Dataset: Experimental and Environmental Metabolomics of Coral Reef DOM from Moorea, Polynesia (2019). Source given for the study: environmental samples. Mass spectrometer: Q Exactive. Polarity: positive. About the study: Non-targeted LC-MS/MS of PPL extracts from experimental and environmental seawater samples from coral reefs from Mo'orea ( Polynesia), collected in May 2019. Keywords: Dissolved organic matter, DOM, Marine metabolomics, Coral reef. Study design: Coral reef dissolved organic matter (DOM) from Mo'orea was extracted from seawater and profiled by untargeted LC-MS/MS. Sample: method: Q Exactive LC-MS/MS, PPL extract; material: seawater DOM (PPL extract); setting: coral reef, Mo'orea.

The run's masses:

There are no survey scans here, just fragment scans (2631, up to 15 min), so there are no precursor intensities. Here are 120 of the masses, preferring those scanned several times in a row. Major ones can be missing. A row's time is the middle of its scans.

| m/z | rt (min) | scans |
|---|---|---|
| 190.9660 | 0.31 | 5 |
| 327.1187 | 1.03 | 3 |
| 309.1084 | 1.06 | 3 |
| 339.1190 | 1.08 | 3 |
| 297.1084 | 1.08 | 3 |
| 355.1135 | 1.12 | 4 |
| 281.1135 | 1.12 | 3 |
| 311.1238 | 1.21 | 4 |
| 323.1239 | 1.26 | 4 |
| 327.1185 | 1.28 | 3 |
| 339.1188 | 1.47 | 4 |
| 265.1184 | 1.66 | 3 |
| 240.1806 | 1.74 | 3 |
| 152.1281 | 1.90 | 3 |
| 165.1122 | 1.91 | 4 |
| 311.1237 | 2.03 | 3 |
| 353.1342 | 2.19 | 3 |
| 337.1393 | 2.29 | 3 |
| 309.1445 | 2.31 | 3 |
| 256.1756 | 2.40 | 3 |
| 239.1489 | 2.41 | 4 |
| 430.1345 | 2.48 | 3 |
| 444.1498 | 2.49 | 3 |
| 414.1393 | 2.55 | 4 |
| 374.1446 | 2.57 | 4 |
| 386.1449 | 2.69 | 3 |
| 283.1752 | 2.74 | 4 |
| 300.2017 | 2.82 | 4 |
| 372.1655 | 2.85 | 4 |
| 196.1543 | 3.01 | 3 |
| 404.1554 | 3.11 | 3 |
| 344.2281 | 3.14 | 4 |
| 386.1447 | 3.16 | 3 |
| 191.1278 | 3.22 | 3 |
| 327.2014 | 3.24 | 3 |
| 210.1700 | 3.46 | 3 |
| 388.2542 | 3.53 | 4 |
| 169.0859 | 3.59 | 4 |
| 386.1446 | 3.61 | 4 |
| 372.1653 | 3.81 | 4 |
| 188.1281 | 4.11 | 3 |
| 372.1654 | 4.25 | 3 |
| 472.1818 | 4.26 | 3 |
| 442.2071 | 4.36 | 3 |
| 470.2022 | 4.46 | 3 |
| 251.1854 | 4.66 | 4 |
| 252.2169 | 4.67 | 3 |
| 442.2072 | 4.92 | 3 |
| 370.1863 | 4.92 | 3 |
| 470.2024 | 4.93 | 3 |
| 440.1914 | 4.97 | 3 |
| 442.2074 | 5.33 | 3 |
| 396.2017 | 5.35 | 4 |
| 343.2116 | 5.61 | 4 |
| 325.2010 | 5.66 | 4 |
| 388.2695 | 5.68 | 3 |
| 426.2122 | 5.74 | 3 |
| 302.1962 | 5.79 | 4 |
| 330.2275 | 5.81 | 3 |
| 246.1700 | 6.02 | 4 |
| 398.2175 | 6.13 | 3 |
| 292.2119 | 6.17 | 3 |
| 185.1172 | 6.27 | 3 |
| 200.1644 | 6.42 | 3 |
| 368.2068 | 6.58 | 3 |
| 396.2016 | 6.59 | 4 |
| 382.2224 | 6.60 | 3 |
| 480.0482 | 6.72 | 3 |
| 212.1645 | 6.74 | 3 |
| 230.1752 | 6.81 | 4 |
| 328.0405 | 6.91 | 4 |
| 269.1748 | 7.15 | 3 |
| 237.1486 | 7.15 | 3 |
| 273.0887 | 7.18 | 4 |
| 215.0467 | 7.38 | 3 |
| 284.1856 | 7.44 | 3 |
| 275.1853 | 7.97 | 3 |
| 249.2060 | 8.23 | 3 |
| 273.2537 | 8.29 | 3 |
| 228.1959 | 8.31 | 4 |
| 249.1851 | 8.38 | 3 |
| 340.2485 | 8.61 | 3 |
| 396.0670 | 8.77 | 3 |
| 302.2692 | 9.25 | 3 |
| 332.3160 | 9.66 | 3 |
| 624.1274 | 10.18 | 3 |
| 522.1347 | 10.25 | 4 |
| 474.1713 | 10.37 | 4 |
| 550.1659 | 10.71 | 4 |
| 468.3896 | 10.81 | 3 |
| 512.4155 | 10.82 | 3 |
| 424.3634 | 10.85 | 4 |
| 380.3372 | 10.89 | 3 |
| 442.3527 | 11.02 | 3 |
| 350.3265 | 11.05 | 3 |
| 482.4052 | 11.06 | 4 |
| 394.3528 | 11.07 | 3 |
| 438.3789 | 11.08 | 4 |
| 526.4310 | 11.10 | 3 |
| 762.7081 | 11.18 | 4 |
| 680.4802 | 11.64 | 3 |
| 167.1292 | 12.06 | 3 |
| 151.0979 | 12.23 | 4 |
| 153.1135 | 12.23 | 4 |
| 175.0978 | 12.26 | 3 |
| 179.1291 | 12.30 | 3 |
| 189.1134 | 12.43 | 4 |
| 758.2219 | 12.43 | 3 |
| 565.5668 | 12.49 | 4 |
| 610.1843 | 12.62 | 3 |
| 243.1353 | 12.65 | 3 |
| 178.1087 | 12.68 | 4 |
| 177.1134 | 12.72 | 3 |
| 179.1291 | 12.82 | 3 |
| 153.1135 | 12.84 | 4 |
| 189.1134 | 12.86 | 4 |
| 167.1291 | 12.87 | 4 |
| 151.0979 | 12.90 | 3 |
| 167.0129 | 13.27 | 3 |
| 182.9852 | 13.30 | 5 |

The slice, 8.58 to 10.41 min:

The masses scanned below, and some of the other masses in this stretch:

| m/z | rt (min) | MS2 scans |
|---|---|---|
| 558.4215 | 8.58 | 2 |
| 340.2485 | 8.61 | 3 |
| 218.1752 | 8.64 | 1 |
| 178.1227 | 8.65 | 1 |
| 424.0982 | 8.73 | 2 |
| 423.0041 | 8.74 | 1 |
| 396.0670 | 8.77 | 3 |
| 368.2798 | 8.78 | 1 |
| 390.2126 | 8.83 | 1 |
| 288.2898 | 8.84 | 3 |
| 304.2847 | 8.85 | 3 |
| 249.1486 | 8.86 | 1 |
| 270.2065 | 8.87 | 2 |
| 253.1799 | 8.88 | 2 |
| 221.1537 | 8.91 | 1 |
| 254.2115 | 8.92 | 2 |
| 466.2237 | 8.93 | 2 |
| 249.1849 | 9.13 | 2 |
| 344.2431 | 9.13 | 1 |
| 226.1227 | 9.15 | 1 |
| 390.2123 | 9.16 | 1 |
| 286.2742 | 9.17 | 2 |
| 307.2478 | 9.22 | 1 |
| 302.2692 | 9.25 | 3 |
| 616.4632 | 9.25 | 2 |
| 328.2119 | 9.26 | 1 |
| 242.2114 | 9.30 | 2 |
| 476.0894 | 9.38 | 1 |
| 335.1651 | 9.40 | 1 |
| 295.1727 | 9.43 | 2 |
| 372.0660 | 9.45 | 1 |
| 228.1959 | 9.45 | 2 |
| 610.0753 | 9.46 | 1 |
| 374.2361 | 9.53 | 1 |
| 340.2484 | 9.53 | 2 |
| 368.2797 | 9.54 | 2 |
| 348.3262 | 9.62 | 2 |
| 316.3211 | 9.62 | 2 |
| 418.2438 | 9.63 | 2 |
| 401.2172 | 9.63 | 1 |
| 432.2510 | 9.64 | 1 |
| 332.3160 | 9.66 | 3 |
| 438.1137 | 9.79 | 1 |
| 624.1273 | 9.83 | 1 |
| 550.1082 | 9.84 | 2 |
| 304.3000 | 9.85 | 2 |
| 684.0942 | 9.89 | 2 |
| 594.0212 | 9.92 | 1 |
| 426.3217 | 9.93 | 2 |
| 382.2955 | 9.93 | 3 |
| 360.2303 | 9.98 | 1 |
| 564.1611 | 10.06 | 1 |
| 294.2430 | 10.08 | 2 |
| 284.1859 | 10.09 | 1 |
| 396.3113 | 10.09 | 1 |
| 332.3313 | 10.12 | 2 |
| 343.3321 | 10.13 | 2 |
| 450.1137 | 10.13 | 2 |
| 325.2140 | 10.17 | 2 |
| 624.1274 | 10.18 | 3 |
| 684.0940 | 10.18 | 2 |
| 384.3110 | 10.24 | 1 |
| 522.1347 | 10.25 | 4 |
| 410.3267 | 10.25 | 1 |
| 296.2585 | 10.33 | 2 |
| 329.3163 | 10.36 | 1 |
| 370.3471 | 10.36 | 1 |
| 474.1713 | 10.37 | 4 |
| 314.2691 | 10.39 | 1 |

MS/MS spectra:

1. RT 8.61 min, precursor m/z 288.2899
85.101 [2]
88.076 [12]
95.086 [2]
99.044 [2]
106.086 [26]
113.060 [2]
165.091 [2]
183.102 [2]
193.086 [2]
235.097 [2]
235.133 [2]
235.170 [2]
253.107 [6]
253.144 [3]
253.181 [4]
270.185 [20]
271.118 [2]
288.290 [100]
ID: The ion is C17H38NO2+. Confidence 0.95.
Peak assignments:
  288.290 = C17H38NO2+ (precursor)
  95.086 = C7H11+
  85.101 = C6H13+

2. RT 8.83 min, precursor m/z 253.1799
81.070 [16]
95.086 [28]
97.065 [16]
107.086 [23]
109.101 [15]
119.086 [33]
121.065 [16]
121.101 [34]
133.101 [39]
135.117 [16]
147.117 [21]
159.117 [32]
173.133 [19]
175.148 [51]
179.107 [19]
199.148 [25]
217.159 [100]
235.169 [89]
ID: The ion is C15H25O3+. Confidence 1.00.
Peak assignments:
  235.169 = C15H23O2+ (H2O lost)
  217.159 = C15H21O+ (2 H2O lost)
  199.148 = C15H19+ (3 H2O lost)
  179.107 = C11H15O2+ (C4H10O lost)
  175.148 = C13H19+ (C2H6O3 lost)
  173.133 = C13H17+
  159.117 = C12H15+
  147.117 = C11H15+ (C4H10O3 lost)
  135.117 = C10H15+ (C5H10O3 lost)
  133.101 = C10H13+ (C5H12O3 lost)
  121.101 = C9H13+ (C6H12O3 lost)
  121.065 = C8H9O+ (C7H16O2 lost)
  119.086 = C9H11+ (C6H14O3 lost)
  109.101 = C8H13+ (C7H12O3 lost)
  107.086 = C8H11+ (C7H14O3 lost)
  97.065 = C6H9O+ (C9H16O2 lost)
  95.086 = C7H11+ (C8H14O3 lost)
  81.070 = C6H9+ (C9H16O3 lost)

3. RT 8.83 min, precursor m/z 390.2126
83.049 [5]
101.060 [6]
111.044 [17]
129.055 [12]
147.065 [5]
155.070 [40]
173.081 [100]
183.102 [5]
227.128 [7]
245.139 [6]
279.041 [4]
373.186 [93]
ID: C18H32NO8+; most likely C18H28O8 as [M+NH4]+. No structure assigned. Confidence 1.00. Likely class: Carboxylic acids and derivatives.
Chance of each structure for C18H28O8 [M+NH4]+:
  O=C1CCCCC(=O)OCCOC(=O)CCCCC(=O)OCCCCO1 (in silico), p=0.11
  other, p=0.89
Peak assignments:
  373.186 = C18H29O8+ (NH3 lost)
  245.139 = C12H21O5+ (C6H11NO3 lost)
  227.128 = C12H19O4+ (C6H13NO4 lost)
  183.102 = C10H15O3+
  173.081 = C8H13O4+
  155.070 = C8H11O3+
  147.065 = C6H11O4+
  129.055 = C6H9O3+
  111.044 = C6H7O2+
  101.060 = C5H9O2+
  83.049 = C5H7O+

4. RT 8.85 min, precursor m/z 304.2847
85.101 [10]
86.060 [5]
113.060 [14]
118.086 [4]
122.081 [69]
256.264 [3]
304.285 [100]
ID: The ion is C17H38NO3+. Confidence 0.91. Likely class: Organonitrogen compounds.
Peak assignments:
  304.285 = C17H38NO3+ (precursor)
  256.264 = C16H34NO+ (CH4O2 lost)
  122.081 = C4H12NO3+ (C13H26 lost)
  118.086 = C5H12NO2+ (C12H26O lost)
  113.060 = C6H9O2+
  86.060 = C4H8NO+
  85.101 = C6H13+

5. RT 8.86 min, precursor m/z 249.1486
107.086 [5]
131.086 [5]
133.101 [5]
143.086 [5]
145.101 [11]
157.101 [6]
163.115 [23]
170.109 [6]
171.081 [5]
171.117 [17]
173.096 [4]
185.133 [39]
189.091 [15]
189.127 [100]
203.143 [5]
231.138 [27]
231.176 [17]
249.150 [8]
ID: C15H21O3+; most likely C15H20O3 as [M+H]+. No structure assigned. Confidence 0.72.
Peak assignments:
  249.150 = C15H21O3+ (precursor)
  231.138 = C15H19O2+ (H2O lost)
  203.143 = C14H19O+ (CH2O2 lost)
  189.127 = C13H17O+ (C2H4O2 lost)
  189.091 = C12H13O2+ (C3H8O lost)
  185.133 = C14H17+ (CH2O2 + H2O lost)
  173.096 = C12H13O+ (C3H8O2 lost)
  171.117 = C13H15+ (C2H6O3 lost)
  171.081 = C12H11O+
  157.101 = C12H13+ (C3H8O3 lost)
  145.101 = C11H13+ (C4H8O3 lost)
  143.086 = C11H11+ (C4H10O3 lost)
  133.101 = C10H13+ (C5H8O3 lost)
  131.086 = C10H11+ (C5H10O3 lost)
  107.086 = C8H11+ (C7H10O3 lost)

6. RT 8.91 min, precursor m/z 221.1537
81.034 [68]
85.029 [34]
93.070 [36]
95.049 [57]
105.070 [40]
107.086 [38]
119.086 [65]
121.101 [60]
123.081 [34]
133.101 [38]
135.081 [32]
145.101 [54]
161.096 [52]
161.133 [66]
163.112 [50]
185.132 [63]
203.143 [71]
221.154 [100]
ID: The ion is C14H21O2+. Confidence 0.99.
Peak assignments:
  221.154 = C14H21O2+ (precursor)
  203.143 = C14H19O+ (H2O lost)
  185.132 = C14H17+ (2 H2O lost)
  163.112 = C11H15O+ (C3H6O lost)
  161.133 = C12H17+ (C2H4O2 lost)
  161.096 = C11H13O+ (C3H8O lost)
  145.101 = C11H13+ (C3H8O2 lost)
  135.081 = C9H11O+ (C5H10O lost)
  133.101 = C10H13+ (C4H8O2 lost)
  123.081 = C8H11O+ (C6H10O lost)
  121.101 = C9H13+ (C5H8O2 lost)
  119.086 = C9H11+ (C5H10O2 lost)
  107.086 = C8H11+ (C6H10O2 lost)
  105.070 = C8H9+ (C6H12O2 lost)
  95.049 = C6H7O+ (C8H14O lost)
  93.070 = C7H9+ (C7H12O2 lost)
  85.029 = C4H5O2+ (C10H16 lost)
  81.034 = C5H5O+ (C9H16O lost)

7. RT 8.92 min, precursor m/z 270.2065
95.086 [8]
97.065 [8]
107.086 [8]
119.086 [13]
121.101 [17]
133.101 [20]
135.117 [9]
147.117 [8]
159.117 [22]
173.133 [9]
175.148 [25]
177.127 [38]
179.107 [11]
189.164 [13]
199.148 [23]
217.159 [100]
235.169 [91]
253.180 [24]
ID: C15H28NO3+; most likely C15H24O3 as [M+NH4]+. No structure assigned. Confidence 1.00.
Peak assignments:
  253.180 = C15H25O3+ (NH3 lost)
  235.169 = C15H23O2+ (H2O + NH3 lost)
  217.159 = C15H21O+ (2 H2O + NH3 lost)
  199.148 = C15H19+
  189.164 = C14H21+
  177.127 = C12H17O+
  175.148 = C13H19+
  173.133 = C13H17+
  159.117 = C12H15+
  147.117 = C11H15+
  135.117 = C10H15+ (C5H13NO3 lost)
  133.101 = C10H13+
  121.101 = C9H13+ (C6H15NO3 lost)
  119.086 = C9H11+
  107.086 = C8H11+ (C7H17NO3 lost)
  97.065 = C6H9O+ (C9H19NO2 lost)
  95.086 = C7H11+ (C8H17NO3 lost)

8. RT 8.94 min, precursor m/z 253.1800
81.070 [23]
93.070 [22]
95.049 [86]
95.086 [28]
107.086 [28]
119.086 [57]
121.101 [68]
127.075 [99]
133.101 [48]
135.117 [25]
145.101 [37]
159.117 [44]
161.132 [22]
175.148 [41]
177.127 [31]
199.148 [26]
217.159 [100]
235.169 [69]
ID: Appears at about the same time as scan 7, and the two masses fit one molecule, C15H24O3, as [M+NH4]+ there and [M+H]+ here. So this ion is probably C15H25O3+.
Peak assignments:
  235.169 = C15H23O2+ (H2O lost)
  217.159 = C15H21O+ (2 H2O lost)
  199.148 = C15H19+ (3 H2O lost)
  177.127 = C12H17O+ (C3H8O2 lost)
  175.148 = C13H19+ (C2H6O3 lost)
  161.132 = C12H17+ (C3H8O3 lost)
  159.117 = C12H15+
  135.117 = C10H15+ (C5H10O3 lost)
  133.101 = C10H13+ (C5H12O3 lost)
  127.075 = C7H11O2+ (C8H14O lost)
  121.101 = C9H13+ (C6H12O3 lost)
  119.086 = C9H11+ (C6H14O3 lost)
  107.086 = C8H11+ (C7H14O3 lost)
  95.086 = C7H11+ (C8H14O3 lost)
  95.049 = C6H7O+ (C9H18O2 lost)
  93.070 = C7H9+ (C8H16O3 lost)
  81.070 = C6H9+ (C9H16O3 lost)

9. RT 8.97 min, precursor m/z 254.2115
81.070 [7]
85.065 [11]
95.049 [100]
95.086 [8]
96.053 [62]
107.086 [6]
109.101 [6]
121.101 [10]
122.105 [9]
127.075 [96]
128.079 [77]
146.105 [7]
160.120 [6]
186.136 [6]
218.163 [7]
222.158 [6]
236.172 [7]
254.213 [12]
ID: The ion is C15H28NO2+. Confidence 1.00.
Peak assignments:
  254.213 = C15H28NO2+ (precursor)
  127.075 = C7H11O2+ (C8H17N lost)
  121.101 = C9H13+ (C6H15NO2 lost)
  109.101 = C8H13+ (C7H15NO2 lost)
  107.086 = C8H11+ (C7H17NO2 lost)
  95.086 = C7H11+ (C8H17NO2 lost)
  95.049 = C6H7O+ (C9H21NO lost)
  85.065 = C5H9O+ (C10H19NO lost)
  81.070 = C6H9+ (C9H19NO2 lost)

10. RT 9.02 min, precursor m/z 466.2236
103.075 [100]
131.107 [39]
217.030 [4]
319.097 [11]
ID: Fragments with one fitting formula: 131.107 C7H15O2+, 103.075 C5H11O2+. Formula candidates: C27H32NO6+, score 0.16; C22H37NNaO6S+, score 0.09. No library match.

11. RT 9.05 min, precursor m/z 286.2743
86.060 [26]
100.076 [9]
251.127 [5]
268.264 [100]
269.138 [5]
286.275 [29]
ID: C17H36NO2+; most likely C17H35NO2 as [M+H]+. No structure assigned. Confidence 0.83.
Peak assignments:
  286.275 = C17H36NO2+ (precursor)
  268.264 = C17H34NO+ (H2O lost)
  100.076 = C5H10NO+ (C12H26O lost)
  86.060 = C4H8NO+

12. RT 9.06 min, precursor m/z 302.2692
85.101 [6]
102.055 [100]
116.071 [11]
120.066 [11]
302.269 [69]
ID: [M+H]+ of C17H35NO3; a weak lead is CCCCCCCCCCCCCNC(C(=O)O)C(C)O or something close to it. Confidence 0.62. Likely class: Carboxylic acids and derivatives.
Peak assignments:
  302.269 = C17H36NO3+ (precursor)
  120.066 = C4H10NO3+ (C13H26 lost)
  116.071 = C5H10NO2+ (C12H26O lost)
  102.055 = C4H8NO2+
  85.101 = C6H13+

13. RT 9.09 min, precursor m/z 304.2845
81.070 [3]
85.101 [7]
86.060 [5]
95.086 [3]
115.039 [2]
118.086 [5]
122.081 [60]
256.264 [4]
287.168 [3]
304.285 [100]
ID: C17H38NO3+; most likely C17H37NO3 as [M+H]+. No structure assigned. Confidence 0.79.
Chance of each structure for C17H37NO3 [M+H]+:
  N,N-bis(2-hydroxyethyl)tridecan-1-amine oxide, CCCCCCCCCCCCC[N+]([O-])(CCO)CCO, p=0.46
  other, p=0.54
Peak assignments:
  304.285 = C17H38NO3+ (precursor)
  256.264 = C16H34NO+ (CH4O2 lost)
  122.081 = C4H12NO3+ (C13H26 lost)
  118.086 = C5H12NO2+ (C12H26O lost)
  95.086 = C7H11+
  86.060 = C4H8NO+
  85.101 = C6H13+
  81.070 = C6H9+

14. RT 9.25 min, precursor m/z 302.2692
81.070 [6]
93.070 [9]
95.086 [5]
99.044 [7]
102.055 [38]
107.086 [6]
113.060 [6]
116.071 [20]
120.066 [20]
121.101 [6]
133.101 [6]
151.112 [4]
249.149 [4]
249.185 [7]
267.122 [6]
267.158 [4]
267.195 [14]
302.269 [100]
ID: [M+H]+ of C17H35NO3; a weak lead is CCCCCCCCCCCCCNC(C(=O)O)C(C)O or something close to it. Confidence 0.69.
Chance of each structure for C17H35NO3 [M+H]+:
  CCCCCCCCCCCCCNC(C(=O)O)C(C)O, p=0.35
  other, p=0.65
Peak assignments:
  302.269 = C17H36NO3+ (precursor)
  151.112 = C10H15O+
  133.101 = C10H13+
  121.101 = C9H13+
  120.066 = C4H10NO3+ (C13H26 lost)
  116.071 = C5H10NO2+ (C12H26O lost)
  113.060 = C6H9O2+
  107.086 = C8H11+
  102.055 = C4H8NO2+
  99.044 = C5H7O2+
  95.086 = C7H11+
  93.070 = C7H9+
  81.070 = C6H9+

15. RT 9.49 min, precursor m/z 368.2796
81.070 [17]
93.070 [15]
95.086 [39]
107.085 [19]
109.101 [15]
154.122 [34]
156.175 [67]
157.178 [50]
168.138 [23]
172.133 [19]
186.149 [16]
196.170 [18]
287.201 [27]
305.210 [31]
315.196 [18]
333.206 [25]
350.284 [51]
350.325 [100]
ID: The ion is C21H38NO4+. A better scan would help confirm this. Confidence 0.98.
Peak assignments:
  305.210 = C19H29O3+
  287.201 = C19H27O2+
  196.170 = C12H22NO+ (C9H16O3 lost)
  186.149 = C10H20NO2+ (C11H18O2 lost)
  172.133 = C9H18NO2+ (C12H20O2 lost)
  168.138 = C10H18NO+
  156.175 = C10H22N+
  154.122 = C9H16NO+
  109.101 = C8H13+
  107.085 = C8H11+
  95.086 = C7H11+
  93.070 = C7H9+
  81.070 = C6H9+

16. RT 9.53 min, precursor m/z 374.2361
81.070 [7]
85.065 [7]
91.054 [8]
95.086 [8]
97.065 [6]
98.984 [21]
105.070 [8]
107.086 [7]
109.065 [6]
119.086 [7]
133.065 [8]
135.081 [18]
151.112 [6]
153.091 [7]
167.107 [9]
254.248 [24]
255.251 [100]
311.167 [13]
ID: Fragments with one fitting formula: 153.091 C9H13O2+, 151.112 C10H15O+, 135.081 C9H11O+, 119.086 C9H11+, 109.065 C7H9O+, 107.086 C8H11+, 105.070 C8H9+, 97.065 C6H9O+, 95.086 C7H11+, 91.054 C7H7+, 85.065 C5H9O+, 81.070 C6H9+. Formula: undetermined. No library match.

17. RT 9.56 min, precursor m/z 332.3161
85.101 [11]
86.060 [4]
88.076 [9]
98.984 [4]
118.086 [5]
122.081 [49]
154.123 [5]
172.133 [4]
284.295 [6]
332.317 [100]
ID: Best ion formula, uncertain: C19H42NO3+. Confidence 0.67.
Peak assignments:
  332.317 = C19H42NO3+ (precursor)
  284.295 = C18H38NO+ (CH4O2 lost)
  172.133 = C9H18NO2+
  154.123 = C9H16NO+
  122.081 = C4H12NO3+
  118.086 = C5H12NO2+
  88.076 = C4H10NO+
  86.060 = C4H8NO+
  85.101 = C6H13+

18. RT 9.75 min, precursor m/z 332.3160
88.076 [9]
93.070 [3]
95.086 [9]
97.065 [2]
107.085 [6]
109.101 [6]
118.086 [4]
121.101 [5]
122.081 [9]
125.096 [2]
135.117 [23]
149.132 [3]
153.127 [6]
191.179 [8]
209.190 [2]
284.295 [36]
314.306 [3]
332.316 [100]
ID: Best ion formula, uncertain: C19H42NO3+. A better scan would help confirm this. Confidence 0.69.
Peak assignments:
  332.316 = C19H42NO3+ (precursor)
  314.306 = C19H40NO2+ (H2O lost)
  284.295 = C18H38NO+ (CH4O2 lost)
  153.127 = C10H17O+
  149.132 = C11H17+
  135.117 = C10H15+
  125.096 = C8H13O+
  122.081 = C4H12NO3+
  121.101 = C9H13+
  118.086 = C5H12NO2+
  109.101 = C8H13+
  107.085 = C8H11+
  97.065 = C6H9O+
  95.086 = C7H11+
  93.070 = C7H9+
  88.076 = C4H10NO+

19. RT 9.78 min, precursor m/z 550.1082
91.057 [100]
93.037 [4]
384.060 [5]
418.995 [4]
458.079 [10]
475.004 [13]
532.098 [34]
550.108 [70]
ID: Losses from the precursor: H2O to 532.098. Formula candidates: C17H28NO17S+, score 0.14. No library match.

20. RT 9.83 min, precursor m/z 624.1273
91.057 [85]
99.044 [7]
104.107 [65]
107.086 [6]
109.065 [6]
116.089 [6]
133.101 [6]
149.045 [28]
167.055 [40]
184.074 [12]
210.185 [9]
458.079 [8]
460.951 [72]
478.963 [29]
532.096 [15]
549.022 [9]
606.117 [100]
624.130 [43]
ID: Losses from the precursor: H2O to 606.117. Fragments with one fitting formula: 149.045 C5H9O5+, 133.101 C10H13+, 109.065 C7H9O+, 107.086 C8H11+, 104.107 C5H14NO+, 99.044 C5H7O2+. Often a marker: 104.107 (choline); isomers are possible. Formula: undetermined. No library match.

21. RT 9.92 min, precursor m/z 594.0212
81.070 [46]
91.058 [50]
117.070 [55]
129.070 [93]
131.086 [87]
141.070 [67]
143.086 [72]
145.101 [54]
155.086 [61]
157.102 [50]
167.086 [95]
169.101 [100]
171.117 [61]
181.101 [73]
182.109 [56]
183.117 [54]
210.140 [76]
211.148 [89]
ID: Fragments with one fitting formula: 171.117 C13H15+, 169.101 C13H13+, 157.102 C12H13+, 155.086 C12H11+, 145.101 C11H13+, 143.086 C11H11+, 141.070 C11H9+, 131.086 C10H11+, 129.070 C10H9+, 117.070 C9H9+, 81.070 C6H9+. Formula: undetermined. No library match.

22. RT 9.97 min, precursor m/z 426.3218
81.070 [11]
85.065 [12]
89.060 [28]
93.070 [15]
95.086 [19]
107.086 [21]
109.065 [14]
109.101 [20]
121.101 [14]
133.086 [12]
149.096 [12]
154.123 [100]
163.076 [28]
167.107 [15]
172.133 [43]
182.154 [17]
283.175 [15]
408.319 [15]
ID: Best ion formula, uncertain: C24H44NO5+. A better scan would help confirm this. Confidence 0.89.
Peak assignments:
  182.154 = C11H20NO+
  172.133 = C9H18NO2+
  167.107 = C10H15O2+
  163.076 = C10H11O2+
  154.123 = C9H16NO+
  149.096 = C10H13O+
  121.101 = C9H13+
  109.101 = C8H13+
  109.065 = C7H9O+
  107.086 = C8H11+
  95.086 = C7H11+
  93.070 = C7H9+
  85.065 = C5H9O+
  81.070 = C6H9+

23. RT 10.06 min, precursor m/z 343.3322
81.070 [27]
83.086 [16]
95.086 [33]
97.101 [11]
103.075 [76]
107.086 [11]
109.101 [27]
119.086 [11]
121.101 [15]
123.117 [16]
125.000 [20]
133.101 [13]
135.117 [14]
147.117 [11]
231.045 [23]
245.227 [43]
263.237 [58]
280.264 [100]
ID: Fragments with one fitting formula: 135.117 C10H15+, 133.101 C10H13+, 123.117 C9H15+, 121.101 C9H13+, 119.086 C9H11+, 109.101 C8H13+, 107.086 C8H11+, 103.075 C5H11O2+, 97.101 C7H13+, 95.086 C7H11+, 83.086 C6H11+, 81.070 C6H9+. Formula candidates: C20H43N2O2+, score 0.24. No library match.

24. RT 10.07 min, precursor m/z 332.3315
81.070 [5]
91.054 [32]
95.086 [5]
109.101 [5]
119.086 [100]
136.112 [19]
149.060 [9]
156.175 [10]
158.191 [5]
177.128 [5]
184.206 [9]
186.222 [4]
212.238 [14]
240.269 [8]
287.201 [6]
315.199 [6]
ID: Formula candidates: C23H42N+, score 0.78. Under C23H42N+: assigned product ions: 240.269 C16H34N+, 212.238 C14H30N+, 186.222 C12H28N+, 184.206 C12H26N+, 158.191 C10H24N+, 156.175 C10H22N+, 136.112 C9H14N+, 119.086 C9H11+, 109.101 C8H13+, 95.086 C7H11+, 91.054 C7H7+, 81.070 C6H9+. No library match.

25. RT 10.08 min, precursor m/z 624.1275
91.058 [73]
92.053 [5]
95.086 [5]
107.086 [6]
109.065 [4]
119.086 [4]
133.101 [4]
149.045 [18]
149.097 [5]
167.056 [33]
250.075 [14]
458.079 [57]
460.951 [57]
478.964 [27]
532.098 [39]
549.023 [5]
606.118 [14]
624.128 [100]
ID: Losses from the precursor: H2O to 606.118. Fragments with one fitting formula: 133.101 C10H13+, 119.086 C9H11+, 109.065 C7H9O+, 107.086 C8H11+, 95.086 C7H11+. Formula: undetermined. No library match.

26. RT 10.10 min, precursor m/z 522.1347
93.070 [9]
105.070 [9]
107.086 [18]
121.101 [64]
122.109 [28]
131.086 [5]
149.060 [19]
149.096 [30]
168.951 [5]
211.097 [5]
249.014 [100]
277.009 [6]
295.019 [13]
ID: Fragments with one fitting formula: 149.096 C10H13O+, 121.101 C9H13+, 107.086 C8H11+, 105.070 C8H9+, 93.070 C7H9+. Formula: undetermined. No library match.

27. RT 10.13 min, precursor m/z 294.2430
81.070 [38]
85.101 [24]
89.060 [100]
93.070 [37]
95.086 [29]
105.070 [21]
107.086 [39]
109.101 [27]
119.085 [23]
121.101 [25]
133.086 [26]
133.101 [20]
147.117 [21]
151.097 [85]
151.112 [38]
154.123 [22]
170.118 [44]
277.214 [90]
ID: A weak lead: FA 18:3;O amide, C18H31NO2, [M+H]+. Confidence 0.81.
Peak assignments:
  170.118 = C9H16NO2+ (C9H16 lost)
  154.123 = C9H16NO+ (C9H16O lost)
  151.112 = C10H15O+ (C8H17NO lost)
  147.117 = C11H15+ (C7H17NO2 lost)
  133.101 = C10H13+ (C8H19NO2 lost)
  121.101 = C9H13+ (C9H19NO2 lost)
  119.085 = C9H11+ (C9H21NO2 lost)
  109.101 = C8H13+ (C10H19NO2 lost)
  107.086 = C8H11+ (C10H21NO2 lost)
  105.070 = C8H9+ (C10H23NO2 lost)
  95.086 = C7H11+ (C11H21NO2 lost)
  93.070 = C7H9+
  85.101 = C6H13+
  81.070 = C6H9+

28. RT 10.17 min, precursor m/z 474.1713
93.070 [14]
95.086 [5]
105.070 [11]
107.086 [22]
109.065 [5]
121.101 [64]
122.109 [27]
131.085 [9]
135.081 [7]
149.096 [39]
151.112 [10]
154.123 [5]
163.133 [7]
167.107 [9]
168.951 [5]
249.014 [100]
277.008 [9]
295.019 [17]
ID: Fragments with one fitting formula: 167.107 C10H15O2+, 163.133 C8H19O3+, 154.123 C9H16NO+, 151.112 C10H15O+, 149.096 C10H13O+, 135.081 C9H11O+, 131.085 C10H11+, 121.101 C9H13+, 109.065 C7H9O+, 107.086 C8H11+, 105.070 C8H9+, 95.086 C7H11+, 93.070 C7H9+. Formula: undetermined. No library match.

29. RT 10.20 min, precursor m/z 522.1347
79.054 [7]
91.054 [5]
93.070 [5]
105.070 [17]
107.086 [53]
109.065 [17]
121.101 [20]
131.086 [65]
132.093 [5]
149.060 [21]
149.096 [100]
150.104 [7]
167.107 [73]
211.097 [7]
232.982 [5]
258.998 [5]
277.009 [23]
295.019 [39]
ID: Fragments with one fitting formula: 167.107 C10H15O2+, 149.096 C10H13O+, 131.086 C10H11+, 121.101 C9H13+, 109.065 C7H9O+, 107.086 C8H11+, 105.070 C8H9+, 93.070 C7H9+, 91.054 C7H7+, 79.054 C6H7+. Formula candidates: C18H30NNaO13P+, score 0.19. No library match.

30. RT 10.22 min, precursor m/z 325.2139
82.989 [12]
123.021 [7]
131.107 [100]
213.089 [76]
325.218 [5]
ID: Best ion formula, uncertain: C15H34O5P+. Confidence 0.78.
Peak assignments:
  325.218 = C15H34O5P+ (precursor)
  213.089 = C7H18O5P+ (C8H16 lost)
  131.107 = C7H15O2+ (C8H19O3P lost)
  123.021 = C3H8O3P+
  82.989 = H4O3P+

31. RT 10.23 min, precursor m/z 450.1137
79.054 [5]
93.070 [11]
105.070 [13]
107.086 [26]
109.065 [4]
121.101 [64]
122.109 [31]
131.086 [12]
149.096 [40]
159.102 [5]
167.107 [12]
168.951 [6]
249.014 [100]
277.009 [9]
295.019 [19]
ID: Fragments with one fitting formula: 167.107 C10H15O2+, 149.096 C10H13O+, 131.086 C10H11+, 121.101 C9H13+, 107.086 C8H11+, 105.070 C8H9+, 93.070 C7H9+. Formula candidates: C15H26NNaO11P+, score 0.16. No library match.

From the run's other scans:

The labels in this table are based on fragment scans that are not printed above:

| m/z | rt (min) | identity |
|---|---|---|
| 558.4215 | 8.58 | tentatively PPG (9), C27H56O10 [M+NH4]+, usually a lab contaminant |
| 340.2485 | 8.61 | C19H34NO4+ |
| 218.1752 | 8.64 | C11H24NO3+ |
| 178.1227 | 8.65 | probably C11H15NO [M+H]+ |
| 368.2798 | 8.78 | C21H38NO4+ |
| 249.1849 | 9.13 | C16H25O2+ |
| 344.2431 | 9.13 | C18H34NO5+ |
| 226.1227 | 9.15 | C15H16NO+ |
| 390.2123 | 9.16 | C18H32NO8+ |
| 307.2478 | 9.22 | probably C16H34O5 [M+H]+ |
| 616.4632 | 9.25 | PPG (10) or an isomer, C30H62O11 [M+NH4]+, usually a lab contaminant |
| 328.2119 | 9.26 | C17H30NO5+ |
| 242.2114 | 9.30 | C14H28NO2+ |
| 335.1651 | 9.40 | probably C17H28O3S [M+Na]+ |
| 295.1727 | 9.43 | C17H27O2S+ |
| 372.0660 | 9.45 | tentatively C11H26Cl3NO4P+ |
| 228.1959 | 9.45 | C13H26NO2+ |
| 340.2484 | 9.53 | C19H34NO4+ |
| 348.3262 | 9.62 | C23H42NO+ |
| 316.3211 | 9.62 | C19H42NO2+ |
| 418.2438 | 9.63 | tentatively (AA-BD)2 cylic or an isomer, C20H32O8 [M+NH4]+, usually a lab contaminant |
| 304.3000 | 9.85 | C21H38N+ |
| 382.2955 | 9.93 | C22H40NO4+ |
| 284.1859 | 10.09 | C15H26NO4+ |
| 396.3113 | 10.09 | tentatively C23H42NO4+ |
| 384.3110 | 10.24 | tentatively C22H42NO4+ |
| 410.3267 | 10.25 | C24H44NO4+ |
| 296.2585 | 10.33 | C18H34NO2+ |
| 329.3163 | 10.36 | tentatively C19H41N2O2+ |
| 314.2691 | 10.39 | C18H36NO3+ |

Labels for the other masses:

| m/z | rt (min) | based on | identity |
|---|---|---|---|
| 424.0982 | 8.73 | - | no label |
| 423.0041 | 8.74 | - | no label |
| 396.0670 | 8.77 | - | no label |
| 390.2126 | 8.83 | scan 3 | probably C18H28O8 [M+NH4]+ |
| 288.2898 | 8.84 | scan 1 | C17H38NO2+ |
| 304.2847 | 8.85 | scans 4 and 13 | probably C17H37NO3 [M+H]+ |
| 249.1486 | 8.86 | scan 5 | probably C15H20O3 [M+H]+ |
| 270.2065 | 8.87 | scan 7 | probably C15H24O3 [M+NH4]+ |
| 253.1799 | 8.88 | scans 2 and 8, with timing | probably [M+H]+ of the molecule that gives 270.2065 (C15H24O3) |
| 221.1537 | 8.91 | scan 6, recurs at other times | C14H21O2+ (perhaps background, or a peak's tail) |
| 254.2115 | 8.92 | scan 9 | C15H28NO2+ |
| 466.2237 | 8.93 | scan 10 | no label |
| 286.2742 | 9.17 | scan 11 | probably C17H35NO2 [M+H]+ |
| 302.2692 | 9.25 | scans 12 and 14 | tentatively CCCCCCCCCCCCCNC(C(=O)O)C(C)O or an isomer, C17H35NO3 [M+H]+ |
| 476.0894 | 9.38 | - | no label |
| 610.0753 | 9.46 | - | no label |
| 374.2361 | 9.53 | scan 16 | no label |
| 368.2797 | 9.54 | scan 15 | probably C21H38NO4+ |
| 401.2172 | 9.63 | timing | probably [M+H]+ of the molecule that gives 418.2438 (tentatively (AA-BD)2 cylic or an isomer), usually a lab contaminant |
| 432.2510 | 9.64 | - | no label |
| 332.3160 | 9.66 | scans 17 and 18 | tentatively C19H42NO3+ |
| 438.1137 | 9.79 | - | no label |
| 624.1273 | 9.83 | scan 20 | no label |
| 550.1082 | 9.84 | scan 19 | no label |
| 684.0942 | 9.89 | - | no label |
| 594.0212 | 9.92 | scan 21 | no label |
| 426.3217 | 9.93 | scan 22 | tentatively C24H44NO5+ |
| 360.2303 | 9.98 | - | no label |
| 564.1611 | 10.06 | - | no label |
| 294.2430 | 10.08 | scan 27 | tentatively FA 18:3;O amide, C18H31NO2 [M+H]+ |
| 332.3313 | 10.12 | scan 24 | no label |
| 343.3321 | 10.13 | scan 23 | no label |
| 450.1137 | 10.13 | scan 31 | no label |
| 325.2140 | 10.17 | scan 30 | tentatively C15H34O5P+ |
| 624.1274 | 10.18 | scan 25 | no label |
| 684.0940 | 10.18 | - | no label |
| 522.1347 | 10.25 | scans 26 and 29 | no label |
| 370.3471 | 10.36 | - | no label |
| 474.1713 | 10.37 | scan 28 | no label |

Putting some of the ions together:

- At 8.87 min, 2 masses probably come from one molecule, C15H24O3: 270.2065 [M+NH4]+ and 253.1799 [M+H]+.
- At 9.63 min, 2 masses probably come from one molecule, tentatively (AA-BD)2 cylic or an isomer (C20H32O8), usually a lab contaminant: 418.2438 [M+NH4]+ and 401.2172 [M+H]+.